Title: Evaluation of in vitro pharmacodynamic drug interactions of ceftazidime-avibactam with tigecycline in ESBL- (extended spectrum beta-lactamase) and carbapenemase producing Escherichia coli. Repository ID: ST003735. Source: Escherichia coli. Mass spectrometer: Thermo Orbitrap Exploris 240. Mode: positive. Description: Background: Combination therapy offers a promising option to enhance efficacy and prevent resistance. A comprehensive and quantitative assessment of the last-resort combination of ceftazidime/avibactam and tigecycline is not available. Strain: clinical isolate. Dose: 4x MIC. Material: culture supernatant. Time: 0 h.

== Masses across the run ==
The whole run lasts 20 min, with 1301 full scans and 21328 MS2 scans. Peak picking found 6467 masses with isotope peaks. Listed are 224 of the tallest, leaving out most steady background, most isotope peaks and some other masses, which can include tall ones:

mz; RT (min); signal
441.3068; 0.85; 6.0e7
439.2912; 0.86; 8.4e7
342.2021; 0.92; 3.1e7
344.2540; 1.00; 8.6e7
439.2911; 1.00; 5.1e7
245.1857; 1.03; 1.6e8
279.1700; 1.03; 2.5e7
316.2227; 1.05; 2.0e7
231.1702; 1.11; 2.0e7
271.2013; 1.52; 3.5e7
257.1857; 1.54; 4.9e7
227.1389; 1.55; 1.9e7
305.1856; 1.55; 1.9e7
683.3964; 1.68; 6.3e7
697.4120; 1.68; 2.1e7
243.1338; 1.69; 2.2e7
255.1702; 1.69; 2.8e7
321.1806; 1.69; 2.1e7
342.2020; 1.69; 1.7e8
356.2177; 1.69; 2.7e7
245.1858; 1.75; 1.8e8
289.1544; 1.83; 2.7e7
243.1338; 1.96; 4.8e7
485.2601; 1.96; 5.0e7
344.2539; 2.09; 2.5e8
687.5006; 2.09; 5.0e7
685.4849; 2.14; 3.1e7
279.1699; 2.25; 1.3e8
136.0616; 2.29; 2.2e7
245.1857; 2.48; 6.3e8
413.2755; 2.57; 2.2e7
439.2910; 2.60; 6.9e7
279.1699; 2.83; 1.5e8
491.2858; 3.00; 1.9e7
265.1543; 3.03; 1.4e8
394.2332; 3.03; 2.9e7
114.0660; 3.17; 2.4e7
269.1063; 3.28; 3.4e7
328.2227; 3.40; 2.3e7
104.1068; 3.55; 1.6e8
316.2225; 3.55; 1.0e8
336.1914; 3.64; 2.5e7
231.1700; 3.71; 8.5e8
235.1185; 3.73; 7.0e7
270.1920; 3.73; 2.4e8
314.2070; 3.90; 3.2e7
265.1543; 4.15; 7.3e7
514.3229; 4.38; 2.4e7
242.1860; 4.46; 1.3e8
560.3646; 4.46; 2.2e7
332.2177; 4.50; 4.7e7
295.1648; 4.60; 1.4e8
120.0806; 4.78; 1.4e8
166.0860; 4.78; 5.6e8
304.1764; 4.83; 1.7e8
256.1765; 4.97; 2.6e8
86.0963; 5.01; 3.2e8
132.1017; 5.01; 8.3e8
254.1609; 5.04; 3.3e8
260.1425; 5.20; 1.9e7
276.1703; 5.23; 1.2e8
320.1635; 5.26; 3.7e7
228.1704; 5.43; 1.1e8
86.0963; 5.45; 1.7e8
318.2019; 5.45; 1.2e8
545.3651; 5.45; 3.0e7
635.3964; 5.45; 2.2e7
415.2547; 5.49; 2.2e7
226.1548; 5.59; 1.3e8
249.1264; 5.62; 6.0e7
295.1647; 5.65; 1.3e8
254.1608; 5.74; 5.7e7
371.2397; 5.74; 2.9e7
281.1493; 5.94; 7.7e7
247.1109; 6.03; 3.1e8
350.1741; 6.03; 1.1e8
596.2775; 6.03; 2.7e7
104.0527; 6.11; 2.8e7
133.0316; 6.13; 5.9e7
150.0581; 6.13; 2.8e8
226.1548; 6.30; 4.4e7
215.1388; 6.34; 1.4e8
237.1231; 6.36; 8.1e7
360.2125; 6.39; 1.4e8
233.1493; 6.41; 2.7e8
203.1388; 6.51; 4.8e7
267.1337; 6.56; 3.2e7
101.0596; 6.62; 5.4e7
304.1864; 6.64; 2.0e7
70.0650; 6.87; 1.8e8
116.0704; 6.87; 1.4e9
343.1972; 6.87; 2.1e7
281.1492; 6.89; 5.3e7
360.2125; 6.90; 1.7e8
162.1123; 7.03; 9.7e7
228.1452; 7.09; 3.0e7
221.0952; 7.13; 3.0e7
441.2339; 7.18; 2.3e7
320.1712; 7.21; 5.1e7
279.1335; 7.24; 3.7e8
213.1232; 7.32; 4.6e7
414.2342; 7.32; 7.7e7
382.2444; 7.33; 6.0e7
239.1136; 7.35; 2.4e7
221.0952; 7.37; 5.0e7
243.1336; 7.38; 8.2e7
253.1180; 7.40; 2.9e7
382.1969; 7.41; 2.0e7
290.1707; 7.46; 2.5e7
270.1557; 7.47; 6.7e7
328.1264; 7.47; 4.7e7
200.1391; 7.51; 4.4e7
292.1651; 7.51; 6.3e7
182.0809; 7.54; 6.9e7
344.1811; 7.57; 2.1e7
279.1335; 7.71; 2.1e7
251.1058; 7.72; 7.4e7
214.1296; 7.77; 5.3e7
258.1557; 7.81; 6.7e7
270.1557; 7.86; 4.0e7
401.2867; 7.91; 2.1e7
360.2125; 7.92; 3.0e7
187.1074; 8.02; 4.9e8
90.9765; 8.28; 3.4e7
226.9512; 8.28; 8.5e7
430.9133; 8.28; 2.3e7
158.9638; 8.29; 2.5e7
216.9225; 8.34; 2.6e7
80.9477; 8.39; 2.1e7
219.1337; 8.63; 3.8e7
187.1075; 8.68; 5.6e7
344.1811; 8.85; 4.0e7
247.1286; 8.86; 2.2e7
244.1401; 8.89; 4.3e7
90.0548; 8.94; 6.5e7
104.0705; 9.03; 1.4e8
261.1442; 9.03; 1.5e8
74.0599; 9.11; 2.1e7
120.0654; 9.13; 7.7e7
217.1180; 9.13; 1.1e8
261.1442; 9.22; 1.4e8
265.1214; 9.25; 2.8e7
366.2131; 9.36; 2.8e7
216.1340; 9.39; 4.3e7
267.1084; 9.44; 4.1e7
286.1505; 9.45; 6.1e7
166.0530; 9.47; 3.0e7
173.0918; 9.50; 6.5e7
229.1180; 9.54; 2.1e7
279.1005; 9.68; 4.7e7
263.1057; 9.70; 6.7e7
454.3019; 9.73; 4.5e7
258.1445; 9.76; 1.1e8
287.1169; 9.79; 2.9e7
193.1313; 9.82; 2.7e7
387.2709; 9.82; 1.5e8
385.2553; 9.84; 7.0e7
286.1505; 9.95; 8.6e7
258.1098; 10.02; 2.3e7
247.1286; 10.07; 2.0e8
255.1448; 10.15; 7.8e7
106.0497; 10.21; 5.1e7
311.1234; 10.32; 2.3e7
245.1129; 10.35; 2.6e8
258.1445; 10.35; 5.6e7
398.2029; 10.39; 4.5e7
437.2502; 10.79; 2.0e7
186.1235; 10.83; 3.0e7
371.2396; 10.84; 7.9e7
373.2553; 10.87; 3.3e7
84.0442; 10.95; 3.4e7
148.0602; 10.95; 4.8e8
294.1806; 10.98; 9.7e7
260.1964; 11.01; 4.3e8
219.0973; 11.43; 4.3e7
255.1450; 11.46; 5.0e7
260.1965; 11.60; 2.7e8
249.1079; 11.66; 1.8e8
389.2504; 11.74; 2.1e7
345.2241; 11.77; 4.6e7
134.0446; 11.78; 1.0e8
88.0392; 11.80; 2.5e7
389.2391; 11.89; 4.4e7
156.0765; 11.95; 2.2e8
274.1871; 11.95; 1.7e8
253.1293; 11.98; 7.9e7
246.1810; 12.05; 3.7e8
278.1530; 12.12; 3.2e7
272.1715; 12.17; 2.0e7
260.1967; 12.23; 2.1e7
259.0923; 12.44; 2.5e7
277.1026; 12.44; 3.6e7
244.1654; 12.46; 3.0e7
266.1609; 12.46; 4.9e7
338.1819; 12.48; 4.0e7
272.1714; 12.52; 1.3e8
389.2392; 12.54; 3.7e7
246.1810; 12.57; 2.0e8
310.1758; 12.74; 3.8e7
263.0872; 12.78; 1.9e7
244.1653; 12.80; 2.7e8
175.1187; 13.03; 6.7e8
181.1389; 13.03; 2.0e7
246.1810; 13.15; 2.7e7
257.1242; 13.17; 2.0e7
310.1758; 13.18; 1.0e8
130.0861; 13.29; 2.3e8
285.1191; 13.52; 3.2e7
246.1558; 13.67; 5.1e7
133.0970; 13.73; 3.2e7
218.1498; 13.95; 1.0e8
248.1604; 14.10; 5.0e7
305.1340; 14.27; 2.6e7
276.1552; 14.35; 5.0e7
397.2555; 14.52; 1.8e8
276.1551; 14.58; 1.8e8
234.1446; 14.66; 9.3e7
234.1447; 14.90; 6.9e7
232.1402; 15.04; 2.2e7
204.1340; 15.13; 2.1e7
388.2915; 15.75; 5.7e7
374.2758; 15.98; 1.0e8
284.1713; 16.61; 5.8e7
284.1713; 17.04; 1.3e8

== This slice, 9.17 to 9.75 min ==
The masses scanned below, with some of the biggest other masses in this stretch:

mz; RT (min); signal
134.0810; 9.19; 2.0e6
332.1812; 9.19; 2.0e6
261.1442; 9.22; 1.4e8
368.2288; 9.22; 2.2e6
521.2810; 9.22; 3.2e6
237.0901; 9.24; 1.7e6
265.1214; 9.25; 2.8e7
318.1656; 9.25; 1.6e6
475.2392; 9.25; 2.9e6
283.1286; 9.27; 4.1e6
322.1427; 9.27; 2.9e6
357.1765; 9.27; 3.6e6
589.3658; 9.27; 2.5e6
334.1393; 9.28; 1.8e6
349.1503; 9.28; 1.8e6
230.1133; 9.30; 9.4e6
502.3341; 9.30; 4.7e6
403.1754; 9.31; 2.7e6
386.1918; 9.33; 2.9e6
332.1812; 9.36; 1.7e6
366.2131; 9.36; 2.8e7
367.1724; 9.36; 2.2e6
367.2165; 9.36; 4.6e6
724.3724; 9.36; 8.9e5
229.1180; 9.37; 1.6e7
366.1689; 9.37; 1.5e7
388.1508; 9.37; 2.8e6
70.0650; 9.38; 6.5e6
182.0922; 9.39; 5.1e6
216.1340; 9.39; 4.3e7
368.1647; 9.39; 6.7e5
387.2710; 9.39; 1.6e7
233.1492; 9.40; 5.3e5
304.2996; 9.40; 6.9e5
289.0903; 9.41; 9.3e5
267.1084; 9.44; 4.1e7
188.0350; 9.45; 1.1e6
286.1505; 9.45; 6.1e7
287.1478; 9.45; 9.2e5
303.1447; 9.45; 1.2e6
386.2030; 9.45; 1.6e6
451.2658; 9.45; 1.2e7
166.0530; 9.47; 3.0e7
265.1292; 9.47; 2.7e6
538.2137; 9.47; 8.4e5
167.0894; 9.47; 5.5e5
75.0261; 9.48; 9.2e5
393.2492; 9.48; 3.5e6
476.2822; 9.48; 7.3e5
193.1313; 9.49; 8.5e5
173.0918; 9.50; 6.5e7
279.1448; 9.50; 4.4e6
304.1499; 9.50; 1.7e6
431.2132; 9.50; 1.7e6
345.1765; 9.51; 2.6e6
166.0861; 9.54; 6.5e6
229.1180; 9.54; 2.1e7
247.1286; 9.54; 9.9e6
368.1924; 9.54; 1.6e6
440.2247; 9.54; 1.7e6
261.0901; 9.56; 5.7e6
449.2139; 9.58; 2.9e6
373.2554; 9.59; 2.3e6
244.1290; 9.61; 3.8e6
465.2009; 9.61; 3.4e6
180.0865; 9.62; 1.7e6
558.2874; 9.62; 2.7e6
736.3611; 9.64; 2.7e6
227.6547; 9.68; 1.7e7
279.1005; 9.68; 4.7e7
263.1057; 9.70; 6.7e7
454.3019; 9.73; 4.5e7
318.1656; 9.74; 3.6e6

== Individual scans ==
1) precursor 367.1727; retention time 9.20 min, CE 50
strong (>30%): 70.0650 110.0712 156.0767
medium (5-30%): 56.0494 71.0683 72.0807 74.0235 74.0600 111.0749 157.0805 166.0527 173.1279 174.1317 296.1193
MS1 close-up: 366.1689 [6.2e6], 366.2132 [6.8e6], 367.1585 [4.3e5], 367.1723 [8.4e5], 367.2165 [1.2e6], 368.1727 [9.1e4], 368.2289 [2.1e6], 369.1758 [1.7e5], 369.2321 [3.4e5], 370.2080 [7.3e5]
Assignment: Ion C14H28N3O6S+, likely [M+H]+ of C14H27N3O6S; structure open. Estimated probability 0.92. Class: Polypeptides. What was isolated is the M+1 isotope of that ion. The spectrum may be mixed.

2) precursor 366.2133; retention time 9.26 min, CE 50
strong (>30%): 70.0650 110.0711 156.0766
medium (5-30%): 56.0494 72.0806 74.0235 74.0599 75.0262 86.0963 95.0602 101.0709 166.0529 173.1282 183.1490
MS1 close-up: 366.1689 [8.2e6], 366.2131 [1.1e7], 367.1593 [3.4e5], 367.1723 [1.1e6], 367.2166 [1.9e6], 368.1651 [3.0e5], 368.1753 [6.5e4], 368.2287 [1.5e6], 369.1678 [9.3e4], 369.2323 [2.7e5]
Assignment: Tentatively CCC(C)C(NC(=O)C1CCCN1)C(=O)NC(Cc1cnc[nH]1)C(=O)O or a related isomer (C17H27N5O4, [M+H]+). Estimated probability 0.51.
Structure candidates for C17H27N5O4 [M+H]+, most likely first:
  CCC(C)C(NC(=O)C1CCCN1)C(=O)NC(Cc1cnc[nH]1)C(=O)O: 0.18
  CC(C)CC(NC(=O)C1CCCN1)C(=O)NC(Cc1cnc[nH]1)C(=O)O: 0.08
  other: 0.74

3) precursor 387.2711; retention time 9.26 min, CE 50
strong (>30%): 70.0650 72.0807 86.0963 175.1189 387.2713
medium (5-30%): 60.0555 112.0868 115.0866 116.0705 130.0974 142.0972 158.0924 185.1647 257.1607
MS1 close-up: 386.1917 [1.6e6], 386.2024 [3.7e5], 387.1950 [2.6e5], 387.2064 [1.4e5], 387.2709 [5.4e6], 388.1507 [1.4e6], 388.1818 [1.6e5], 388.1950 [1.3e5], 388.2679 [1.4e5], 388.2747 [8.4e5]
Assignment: Tentatively VIR, CCC(C)C(NC(=O)C(N)C(C)C)C(=O)NC(CCCN=C(N)N)C(=O)O or a related isomer (C17H34N6O4, [M+H]+). Estimated probability 0.52.
Structure candidates for C17H34N6O4 [M+H]+, most likely first:
  VIR, CCC(C)C(NC(=O)C(N)C(C)C)C(=O)NC(CCCN=C(N)N)C(=O)O: 0.18
  valylleucylarginine, CC(C)CC(NC(=O)C(N)C(C)C)C(=O)NC(CCCN=C(N)N)C(=O)O: 0.10
  other: 0.72

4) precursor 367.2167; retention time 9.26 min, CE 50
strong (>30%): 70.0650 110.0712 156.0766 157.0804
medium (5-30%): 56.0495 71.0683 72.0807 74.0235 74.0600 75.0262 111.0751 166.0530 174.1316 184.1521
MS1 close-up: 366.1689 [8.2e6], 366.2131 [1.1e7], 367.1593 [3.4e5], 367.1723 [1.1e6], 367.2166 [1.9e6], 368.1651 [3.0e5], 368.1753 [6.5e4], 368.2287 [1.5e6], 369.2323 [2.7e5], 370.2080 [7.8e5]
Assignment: Tentatively CCC(C)C(NC(=O)C1CCCN1)C(=O)NC(Cc1cnc[nH]1)C(=O)O or a related isomer (C17H27N5O4, [M+H]+). What was isolated is the M+1 isotope of that ion. Estimated probability 0.50.

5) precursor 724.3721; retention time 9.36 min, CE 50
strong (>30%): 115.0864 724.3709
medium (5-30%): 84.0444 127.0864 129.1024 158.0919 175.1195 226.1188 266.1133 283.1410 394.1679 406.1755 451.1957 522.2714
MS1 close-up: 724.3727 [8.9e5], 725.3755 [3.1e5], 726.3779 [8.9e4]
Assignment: Best ion formula, uncertain: C30H50N11O10+. Estimated probability 0.65.
Structure candidates for C30H49N11O10 [M+H]+, most likely first:
  CC(C)C(NC(=O)CNC(=O)C(CCC(N)=O)NC(=O)C1CCCN1C(=O)CNC(=O)C1CCC(=O)N1)C(=O)NC(CCCNC(=N)N)C(=O)O (in silico): 0.13
  other: 0.87

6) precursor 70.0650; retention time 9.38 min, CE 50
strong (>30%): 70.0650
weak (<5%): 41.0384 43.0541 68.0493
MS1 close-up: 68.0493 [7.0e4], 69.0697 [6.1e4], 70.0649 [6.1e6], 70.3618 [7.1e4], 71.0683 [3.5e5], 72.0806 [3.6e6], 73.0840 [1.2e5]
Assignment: Neutral losses: HCN to 43.0541. Ion formula C4H8N+; adduct and structure open. Estimated probability 0.99.

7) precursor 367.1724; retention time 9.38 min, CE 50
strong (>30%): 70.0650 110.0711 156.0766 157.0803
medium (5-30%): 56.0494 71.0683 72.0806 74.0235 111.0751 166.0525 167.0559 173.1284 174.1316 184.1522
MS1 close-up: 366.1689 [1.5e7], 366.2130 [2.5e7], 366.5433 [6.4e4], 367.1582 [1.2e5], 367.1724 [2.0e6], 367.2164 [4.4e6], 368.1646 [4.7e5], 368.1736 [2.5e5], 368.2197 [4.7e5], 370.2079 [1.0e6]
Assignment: Ion C14H28N3O6S+, likely [M+H]+ of C14H27N3O6S; structure open. What was isolated is the M+1 isotope of that ion. Estimated probability 0.92. The spectrum may be mixed.

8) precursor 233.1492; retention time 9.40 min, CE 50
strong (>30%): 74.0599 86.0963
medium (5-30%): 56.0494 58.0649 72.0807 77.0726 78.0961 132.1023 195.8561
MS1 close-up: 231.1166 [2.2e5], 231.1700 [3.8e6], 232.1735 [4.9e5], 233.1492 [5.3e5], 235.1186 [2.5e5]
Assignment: Ion C10H21N2O4+, likely [M+H]+ of C10H20N2O4; structure open. Estimated probability 0.96. Class: Carboxylic acids and derivatives.

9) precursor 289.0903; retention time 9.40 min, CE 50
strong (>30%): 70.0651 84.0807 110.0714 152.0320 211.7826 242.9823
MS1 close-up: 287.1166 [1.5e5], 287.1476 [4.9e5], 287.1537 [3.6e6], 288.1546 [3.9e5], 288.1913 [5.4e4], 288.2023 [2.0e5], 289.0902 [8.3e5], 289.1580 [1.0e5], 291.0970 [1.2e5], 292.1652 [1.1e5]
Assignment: Best ion formula, uncertain: C11H14N4NaO4+. A better scan would help confirm this. Estimated probability 0.71.
Structure candidates for C11H14N4O4 [M+Na]+, most likely first:
  O=C1CCC(C(=O)NC(Cc2cnc[nH]2)C(=O)O)N1: 0.28
  other: 0.72

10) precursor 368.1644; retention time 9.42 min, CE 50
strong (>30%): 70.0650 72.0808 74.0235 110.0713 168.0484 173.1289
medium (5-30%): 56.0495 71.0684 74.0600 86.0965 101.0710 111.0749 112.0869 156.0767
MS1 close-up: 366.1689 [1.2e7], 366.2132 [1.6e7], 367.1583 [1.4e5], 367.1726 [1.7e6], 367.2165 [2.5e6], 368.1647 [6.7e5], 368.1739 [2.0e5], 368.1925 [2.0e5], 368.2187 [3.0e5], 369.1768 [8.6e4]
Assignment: Low-mass fragments fit 110.0713 C5H8N3+, 74.0600 C3H8NO+, 74.0235 C2H4NO2+, 72.0808 C4H10N+, 70.0650 C4H8N+. Commonly read as 110.0713 (histidine immonium), 70.0650 (proline immonium), though other structures fit. No formula scored well. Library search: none. The spectrum may be mixed.

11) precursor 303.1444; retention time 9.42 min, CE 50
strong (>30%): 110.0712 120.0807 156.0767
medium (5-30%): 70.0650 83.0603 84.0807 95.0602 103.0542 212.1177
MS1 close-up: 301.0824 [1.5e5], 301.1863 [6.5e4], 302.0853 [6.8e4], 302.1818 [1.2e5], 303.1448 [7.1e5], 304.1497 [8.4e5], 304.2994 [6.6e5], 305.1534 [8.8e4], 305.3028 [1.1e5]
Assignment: Low-mass fragments fit 156.0767 C6H10N3O2+, 120.0807 C8H10N+, 110.0712 C5H8N3+, 95.0602 C5H7N2+, 70.0650 C4H8N+. Commonly read as 120.0807 (phenylalanine immonium), 110.0712 (histidine immonium), 70.0650 (proline immonium), though other structures fit. No formula scored well. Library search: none.

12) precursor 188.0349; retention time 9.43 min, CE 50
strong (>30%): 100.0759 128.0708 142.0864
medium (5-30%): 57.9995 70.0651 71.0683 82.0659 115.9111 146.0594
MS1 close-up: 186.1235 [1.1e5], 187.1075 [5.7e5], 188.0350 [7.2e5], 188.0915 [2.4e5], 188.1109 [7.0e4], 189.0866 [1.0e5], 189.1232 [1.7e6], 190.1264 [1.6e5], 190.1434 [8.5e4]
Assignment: Ion formula C5H11NNaO3S+; adduct and structure open. This ion alone may not settle the call. Some main peaks are unassigned, so the spectrum may be mixed.

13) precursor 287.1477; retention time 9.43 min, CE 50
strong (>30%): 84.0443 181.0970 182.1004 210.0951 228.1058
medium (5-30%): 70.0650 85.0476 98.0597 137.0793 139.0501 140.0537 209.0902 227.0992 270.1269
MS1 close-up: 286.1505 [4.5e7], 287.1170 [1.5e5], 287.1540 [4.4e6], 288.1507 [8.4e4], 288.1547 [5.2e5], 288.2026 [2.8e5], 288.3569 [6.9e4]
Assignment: Low-mass fragments fit 139.0501 C6H7N2O2+, 98.0597 C5H8NO+, 84.0443 C4H6NO+, 70.0650 C4H8N+. Commonly read as 84.0443 (glutamate or glutamine fragment), 70.0650 (proline immonium), though other structures fit. No formula scored well. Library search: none. The spectrum may be mixed.

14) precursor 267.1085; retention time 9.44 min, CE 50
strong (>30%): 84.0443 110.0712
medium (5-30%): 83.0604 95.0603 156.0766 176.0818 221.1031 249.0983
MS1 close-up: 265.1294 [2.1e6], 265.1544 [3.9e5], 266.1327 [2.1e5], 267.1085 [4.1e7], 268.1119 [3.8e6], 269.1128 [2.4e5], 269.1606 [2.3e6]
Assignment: Neutral losses: H2O to 249.0983, CH2O2 to 221.1031. Tentatively O=C1CCC(C(=O)NC(Cc2cnc[nH]2)C(=O)O)N1 or a related isomer (C11H14N4O4, [M+H]+). Estimated probability 0.52. Class: Carboxylic acids and derivatives.
Structure candidates for C11H14N4O4 [M+H]+, most likely first:
  O=C1CCC(C(=O)NC(Cc2cnc[nH]2)C(=O)O)N1: 0.37
  other: 0.63

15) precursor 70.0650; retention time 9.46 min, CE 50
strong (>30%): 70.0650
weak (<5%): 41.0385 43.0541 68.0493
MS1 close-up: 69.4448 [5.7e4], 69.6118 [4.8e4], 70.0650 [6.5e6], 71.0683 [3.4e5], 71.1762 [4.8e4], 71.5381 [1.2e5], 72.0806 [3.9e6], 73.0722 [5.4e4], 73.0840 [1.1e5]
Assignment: Neutral losses: HCN to 43.0541. Ion formula C4H8N+; adduct and structure open. Possibly formed in the source. Estimated probability 0.99.

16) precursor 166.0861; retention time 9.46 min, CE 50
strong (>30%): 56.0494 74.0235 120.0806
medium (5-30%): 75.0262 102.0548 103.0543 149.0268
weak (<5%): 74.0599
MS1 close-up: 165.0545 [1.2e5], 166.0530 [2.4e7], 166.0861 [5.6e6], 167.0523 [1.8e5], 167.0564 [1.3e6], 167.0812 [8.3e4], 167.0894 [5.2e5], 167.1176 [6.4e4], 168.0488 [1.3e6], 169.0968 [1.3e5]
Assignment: Neutral losses: CH2O2 to 120.0806. [M+H]+ of C9H11NO2, probably Phenylalanine, NC(Cc1ccccc1)C(=O)O. Estimated probability 0.85. The spectrum may be mixed.
Structure candidates for C9H11NO2 [M+H]+, most likely first:
  Phenylalanine, NC(Cc1ccccc1)C(=O)O: 0.85
  other: 0.15

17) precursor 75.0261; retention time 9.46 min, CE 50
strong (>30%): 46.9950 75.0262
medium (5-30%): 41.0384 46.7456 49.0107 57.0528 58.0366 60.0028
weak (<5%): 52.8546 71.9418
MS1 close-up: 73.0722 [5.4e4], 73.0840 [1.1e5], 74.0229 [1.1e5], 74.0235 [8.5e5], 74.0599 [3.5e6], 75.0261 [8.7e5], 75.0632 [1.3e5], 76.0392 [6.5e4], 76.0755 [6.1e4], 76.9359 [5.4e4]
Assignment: Neutral losses: C2H4 to 46.9950, H2S to 41.0384. Ion C3H7S+, likely [M+H]+ of C3H6S; structure open. Estimated probability 0.83.

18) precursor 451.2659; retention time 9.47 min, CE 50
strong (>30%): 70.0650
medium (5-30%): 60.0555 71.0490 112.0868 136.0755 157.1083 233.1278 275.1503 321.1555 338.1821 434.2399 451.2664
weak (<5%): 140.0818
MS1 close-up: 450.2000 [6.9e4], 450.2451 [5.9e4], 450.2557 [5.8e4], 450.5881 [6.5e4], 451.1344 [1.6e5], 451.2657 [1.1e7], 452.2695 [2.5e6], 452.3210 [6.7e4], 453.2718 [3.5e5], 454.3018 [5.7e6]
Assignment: Tentatively Arg-Tyr-Ile, CCC(C)C(NC(=O)C(Cc1ccc(O)cc1)NC(=O)C(N)CCCN=C(N)N)C(=O)O or a related isomer (C21H34N6O5, [M+H]+). Estimated probability 0.52. Class: Polypeptides.

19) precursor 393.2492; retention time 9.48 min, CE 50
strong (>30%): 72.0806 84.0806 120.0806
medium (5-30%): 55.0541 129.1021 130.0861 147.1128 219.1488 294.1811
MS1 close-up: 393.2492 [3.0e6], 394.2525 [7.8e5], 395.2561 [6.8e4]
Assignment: Tentatively valylphenylalanyllysine, CC(C)C(N)C(=O)NC(Cc1ccccc1)C(=O)NC(CCCCN)C(=O)O or a related isomer (C20H32N4O4, [M+H]+). Estimated probability 0.69.

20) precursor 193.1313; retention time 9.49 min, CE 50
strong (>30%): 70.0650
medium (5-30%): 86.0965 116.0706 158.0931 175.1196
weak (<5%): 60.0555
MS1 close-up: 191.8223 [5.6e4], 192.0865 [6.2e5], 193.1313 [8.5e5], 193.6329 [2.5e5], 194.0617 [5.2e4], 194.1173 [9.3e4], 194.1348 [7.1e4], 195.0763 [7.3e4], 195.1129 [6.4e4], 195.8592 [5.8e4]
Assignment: Best ion formula, uncertain: C9H18N2NaO+. This ion alone may not settle the call. Estimated probability 0.73.

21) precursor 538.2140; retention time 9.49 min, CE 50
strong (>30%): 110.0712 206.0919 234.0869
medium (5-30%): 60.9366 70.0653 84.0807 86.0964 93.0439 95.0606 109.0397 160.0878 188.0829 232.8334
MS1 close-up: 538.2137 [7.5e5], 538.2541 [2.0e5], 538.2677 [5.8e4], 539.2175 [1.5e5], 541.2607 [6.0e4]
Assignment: Low-mass fragments fit 110.0712 C5H8N3+, 109.0397 C5H5N2O+, 95.0606 C5H7N2+, 86.0964 C5H12N+, 70.0653 C4H8N+. Commonly read as 110.0712 (histidine immonium), 86.0964 (leucine or isoleucine immonium), 70.0653 (proline immonium), though other structures fit. Ranked ion formulas (unconfirmed): C23H32N5O10+ 0.20. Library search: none.

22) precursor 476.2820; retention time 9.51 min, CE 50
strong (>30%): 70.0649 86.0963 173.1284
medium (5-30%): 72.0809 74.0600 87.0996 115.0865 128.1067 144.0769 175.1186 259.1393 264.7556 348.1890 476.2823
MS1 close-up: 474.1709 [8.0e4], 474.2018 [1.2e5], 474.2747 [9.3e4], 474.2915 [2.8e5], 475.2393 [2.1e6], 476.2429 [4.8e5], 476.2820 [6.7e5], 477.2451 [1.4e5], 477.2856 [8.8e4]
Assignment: Ion C19H38N7O7+, likely [M+H]+ of C19H37N7O7; structure open. Estimated probability 0.88.

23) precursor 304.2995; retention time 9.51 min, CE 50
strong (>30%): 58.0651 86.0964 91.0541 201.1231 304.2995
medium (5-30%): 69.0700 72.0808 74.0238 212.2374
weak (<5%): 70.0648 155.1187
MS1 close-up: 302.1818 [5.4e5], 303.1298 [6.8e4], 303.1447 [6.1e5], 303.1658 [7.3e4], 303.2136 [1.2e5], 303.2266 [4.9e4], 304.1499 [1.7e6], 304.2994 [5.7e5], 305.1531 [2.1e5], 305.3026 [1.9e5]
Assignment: Tentatively benzyl-decyl-diethylazanium, CCCCCCCCCC[N+](CC)(CC)Cc1ccccc1 or a related isomer (C21H38N, [M]+). Estimated probability 0.63. The spectrum may be mixed.

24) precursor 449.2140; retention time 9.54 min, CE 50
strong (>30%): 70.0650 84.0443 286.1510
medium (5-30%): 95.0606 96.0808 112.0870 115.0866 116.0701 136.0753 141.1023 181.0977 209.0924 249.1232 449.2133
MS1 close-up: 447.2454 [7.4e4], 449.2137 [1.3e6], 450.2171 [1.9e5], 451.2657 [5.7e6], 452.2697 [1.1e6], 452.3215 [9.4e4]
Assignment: Best ion formula, uncertain: C20H29N6O6+. Estimated probability 0.82.

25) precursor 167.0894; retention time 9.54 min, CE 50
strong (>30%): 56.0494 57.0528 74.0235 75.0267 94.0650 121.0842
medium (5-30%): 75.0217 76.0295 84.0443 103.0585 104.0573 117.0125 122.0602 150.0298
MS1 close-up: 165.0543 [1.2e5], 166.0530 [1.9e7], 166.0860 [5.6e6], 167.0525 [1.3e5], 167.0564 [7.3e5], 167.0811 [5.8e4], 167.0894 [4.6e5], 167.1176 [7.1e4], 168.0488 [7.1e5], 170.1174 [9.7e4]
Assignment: Neutral losses: CH2O2 to 121.0842. [M+H]+ of C9H11NO2, probably Phenylalanine, NC(Cc1ccccc1)C(=O)O. What was isolated is the M+1 isotope of that ion. Estimated probability 0.79. The spectrum may be mixed.

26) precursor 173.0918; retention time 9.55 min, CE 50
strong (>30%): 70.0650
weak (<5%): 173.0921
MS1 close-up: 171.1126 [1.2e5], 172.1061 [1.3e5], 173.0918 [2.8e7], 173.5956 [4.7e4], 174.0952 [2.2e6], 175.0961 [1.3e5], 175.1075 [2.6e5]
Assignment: Ion C7H13N2O3+, likely [M+H]+ of C7H12N2O3; structure open. Estimated probability 0.98.
Structure candidates for C7H12N2O3 [M+H]+, most likely first:
  H-pro-gly-oh, O=C(O)CNC(=O)C1CCCN1: 0.24
  Glycyl-L-proline, NCC(=O)N1CCCC1C(=O)O: 0.16
  other: 0.60

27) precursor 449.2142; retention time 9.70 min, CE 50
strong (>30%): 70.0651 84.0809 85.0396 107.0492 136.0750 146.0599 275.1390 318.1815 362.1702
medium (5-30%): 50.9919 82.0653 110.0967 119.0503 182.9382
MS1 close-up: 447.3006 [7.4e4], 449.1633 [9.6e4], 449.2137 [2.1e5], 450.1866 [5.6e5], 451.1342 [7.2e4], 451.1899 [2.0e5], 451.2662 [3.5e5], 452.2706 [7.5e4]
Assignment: Best ion formula, uncertain: C20H29N6O6+. A better scan would help confirm this. Estimated probability 0.81.

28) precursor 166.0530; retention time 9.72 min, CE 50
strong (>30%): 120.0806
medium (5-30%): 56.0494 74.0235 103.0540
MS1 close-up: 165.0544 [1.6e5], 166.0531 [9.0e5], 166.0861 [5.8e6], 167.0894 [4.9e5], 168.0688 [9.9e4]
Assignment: Best ion formula, uncertain: C5H12NO3S+. A better scan would help confirm this. Some main peaks are unassigned, so the spectrum may be mixed. The spectrum may be mixed.

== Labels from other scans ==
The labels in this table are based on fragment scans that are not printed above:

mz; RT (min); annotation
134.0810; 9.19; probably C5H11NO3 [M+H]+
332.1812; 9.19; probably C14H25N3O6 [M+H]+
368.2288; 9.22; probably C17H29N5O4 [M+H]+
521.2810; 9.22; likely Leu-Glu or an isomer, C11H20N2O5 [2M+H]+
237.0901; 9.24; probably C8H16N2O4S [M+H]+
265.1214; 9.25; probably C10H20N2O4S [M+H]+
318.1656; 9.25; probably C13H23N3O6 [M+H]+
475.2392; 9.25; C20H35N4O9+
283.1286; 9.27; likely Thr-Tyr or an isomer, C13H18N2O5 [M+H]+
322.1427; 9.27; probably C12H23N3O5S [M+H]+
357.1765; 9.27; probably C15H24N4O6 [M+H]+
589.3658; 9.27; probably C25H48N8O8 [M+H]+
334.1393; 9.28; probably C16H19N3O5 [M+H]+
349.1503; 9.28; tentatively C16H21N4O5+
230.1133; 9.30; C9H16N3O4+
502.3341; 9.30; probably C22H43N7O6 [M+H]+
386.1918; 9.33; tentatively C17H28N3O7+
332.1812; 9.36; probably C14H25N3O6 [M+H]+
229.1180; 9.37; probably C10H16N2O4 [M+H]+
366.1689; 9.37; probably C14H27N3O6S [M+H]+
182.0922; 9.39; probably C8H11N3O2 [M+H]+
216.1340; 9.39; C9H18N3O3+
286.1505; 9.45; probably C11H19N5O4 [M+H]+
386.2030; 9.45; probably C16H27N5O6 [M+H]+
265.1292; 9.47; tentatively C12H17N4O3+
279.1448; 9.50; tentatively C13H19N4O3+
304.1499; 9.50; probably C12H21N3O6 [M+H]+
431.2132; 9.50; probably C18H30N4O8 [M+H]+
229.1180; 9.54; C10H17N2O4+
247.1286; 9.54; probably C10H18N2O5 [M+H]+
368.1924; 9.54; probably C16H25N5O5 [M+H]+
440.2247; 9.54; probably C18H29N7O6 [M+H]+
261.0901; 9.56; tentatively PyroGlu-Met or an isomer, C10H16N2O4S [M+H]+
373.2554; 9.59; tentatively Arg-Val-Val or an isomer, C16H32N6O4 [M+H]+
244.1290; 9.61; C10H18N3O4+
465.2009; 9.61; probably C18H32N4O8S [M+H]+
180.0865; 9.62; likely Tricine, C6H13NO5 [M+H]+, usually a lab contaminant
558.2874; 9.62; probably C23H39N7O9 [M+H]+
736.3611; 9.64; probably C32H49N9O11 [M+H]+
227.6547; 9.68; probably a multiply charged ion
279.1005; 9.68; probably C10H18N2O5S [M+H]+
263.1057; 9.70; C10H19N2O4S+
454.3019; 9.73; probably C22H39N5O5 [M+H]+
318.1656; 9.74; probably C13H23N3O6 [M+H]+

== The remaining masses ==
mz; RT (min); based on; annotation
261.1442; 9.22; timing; probably [M+H]+ of the molecule that gives 521.2810 (likely Leu-Glu or an isomer)
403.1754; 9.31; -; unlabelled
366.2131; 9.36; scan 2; tentatively CCC(C)C(NC(=O)C1CCCN1)C(=O)NC(Cc1cnc[nH]1)C(=O)O or an isomer, C17H27N5O4 [M+H]+
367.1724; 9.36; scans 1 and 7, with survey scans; probably an isotope peak of 366.1689
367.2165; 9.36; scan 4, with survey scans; probably an isotope peak of 366.2131
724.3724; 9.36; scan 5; tentatively C30H50N11O10+
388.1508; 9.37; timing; probably [M+Na]+ of the molecule that gives 366.1689 (C14H27N3O6S)
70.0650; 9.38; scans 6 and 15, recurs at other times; C4H8N+ (perhaps background, or a peak's tail)
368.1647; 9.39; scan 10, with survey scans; probably an isotope peak of 366.1689
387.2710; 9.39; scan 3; tentatively VIR or an isomer, C17H34N6O4 [M+H]+
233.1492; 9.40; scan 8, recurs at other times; probably C10H20N2O4 [M+H]+ (perhaps background, or a peak's tail)
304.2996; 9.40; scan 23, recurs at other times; tentatively benzyl-decyl-diethylazanium or an isomer, C21H38N [M]+ (the spectrum may be mixed), usually a lab contaminant (perhaps background, or a peak's tail)
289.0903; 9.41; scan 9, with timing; probably [M+Na]+ of the molecule that gives 267.1084 (tentatively O=C1CCC(C(=O)NC(Cc2cnc[nH]2)C(=O)O)N1 or an isomer)
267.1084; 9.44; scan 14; tentatively O=C1CCC(C(=O)NC(Cc2cnc[nH]2)C(=O)O)N1 or an isomer, C11H14N4O4 [M+H]+
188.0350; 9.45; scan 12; probably C5H11NNaO3S+ (the spectrum may be mixed)
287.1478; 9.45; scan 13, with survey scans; probably an isotope peak of 286.1505
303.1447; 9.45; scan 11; unlabelled
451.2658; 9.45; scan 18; tentatively Arg-Tyr-Ile or an isomer, C21H34N6O5 [M+H]+
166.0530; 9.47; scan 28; tentatively C5H12NO3S+ (the spectrum may be mixed)
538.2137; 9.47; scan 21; unlabelled
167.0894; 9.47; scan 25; perhaps an isotope peak of C9H12NO2+
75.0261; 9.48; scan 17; probably C3H6S [M+H]+
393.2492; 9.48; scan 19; tentatively valylphenylalanyllysine or an isomer, C20H32N4O4 [M+H]+
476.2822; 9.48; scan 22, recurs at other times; probably C19H37N7O7 [M+H]+ (perhaps background, or a peak's tail)
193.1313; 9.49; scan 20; tentatively C9H18N2NaO+
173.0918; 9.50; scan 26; probably C7H12N2O3 [M+H]+
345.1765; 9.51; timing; probably [2M+H]+ of the molecule that gives 173.0918 (C7H12N2O3)
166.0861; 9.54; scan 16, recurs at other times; likely Phenylalanine, C9H11NO2 [M+H]+ (the spectrum may be mixed) (perhaps background, or a peak's tail)
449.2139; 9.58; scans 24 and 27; tentatively C20H29N6O6+

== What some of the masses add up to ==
- At 9.22 min, 2 masses probably come from one molecule, likely Leu-Glu or an isomer (C11H20N2O5): 521.2810 [2M+H]+ and 261.1442 [M+H]+.
- At 9.37 min, 2 masses probably come from one molecule, C14H27N3O6S: 366.1689 [M+H]+ and 388.1508 [M+Na]+.
- At 9.44 min, 2 masses probably come from one molecule, tentatively O=C1CCC(C(=O)NC(Cc2cnc[nH]2)C(=O)O)N1 or an isomer (C11H14N4O4): 267.1084 [M+H]+ and 289.0903 [M+Na]+.
- At 9.50 min, 2 masses probably come from one molecule, C7H12N2O3: 173.0918 [M+H]+ and 345.1765 [2M+H]+.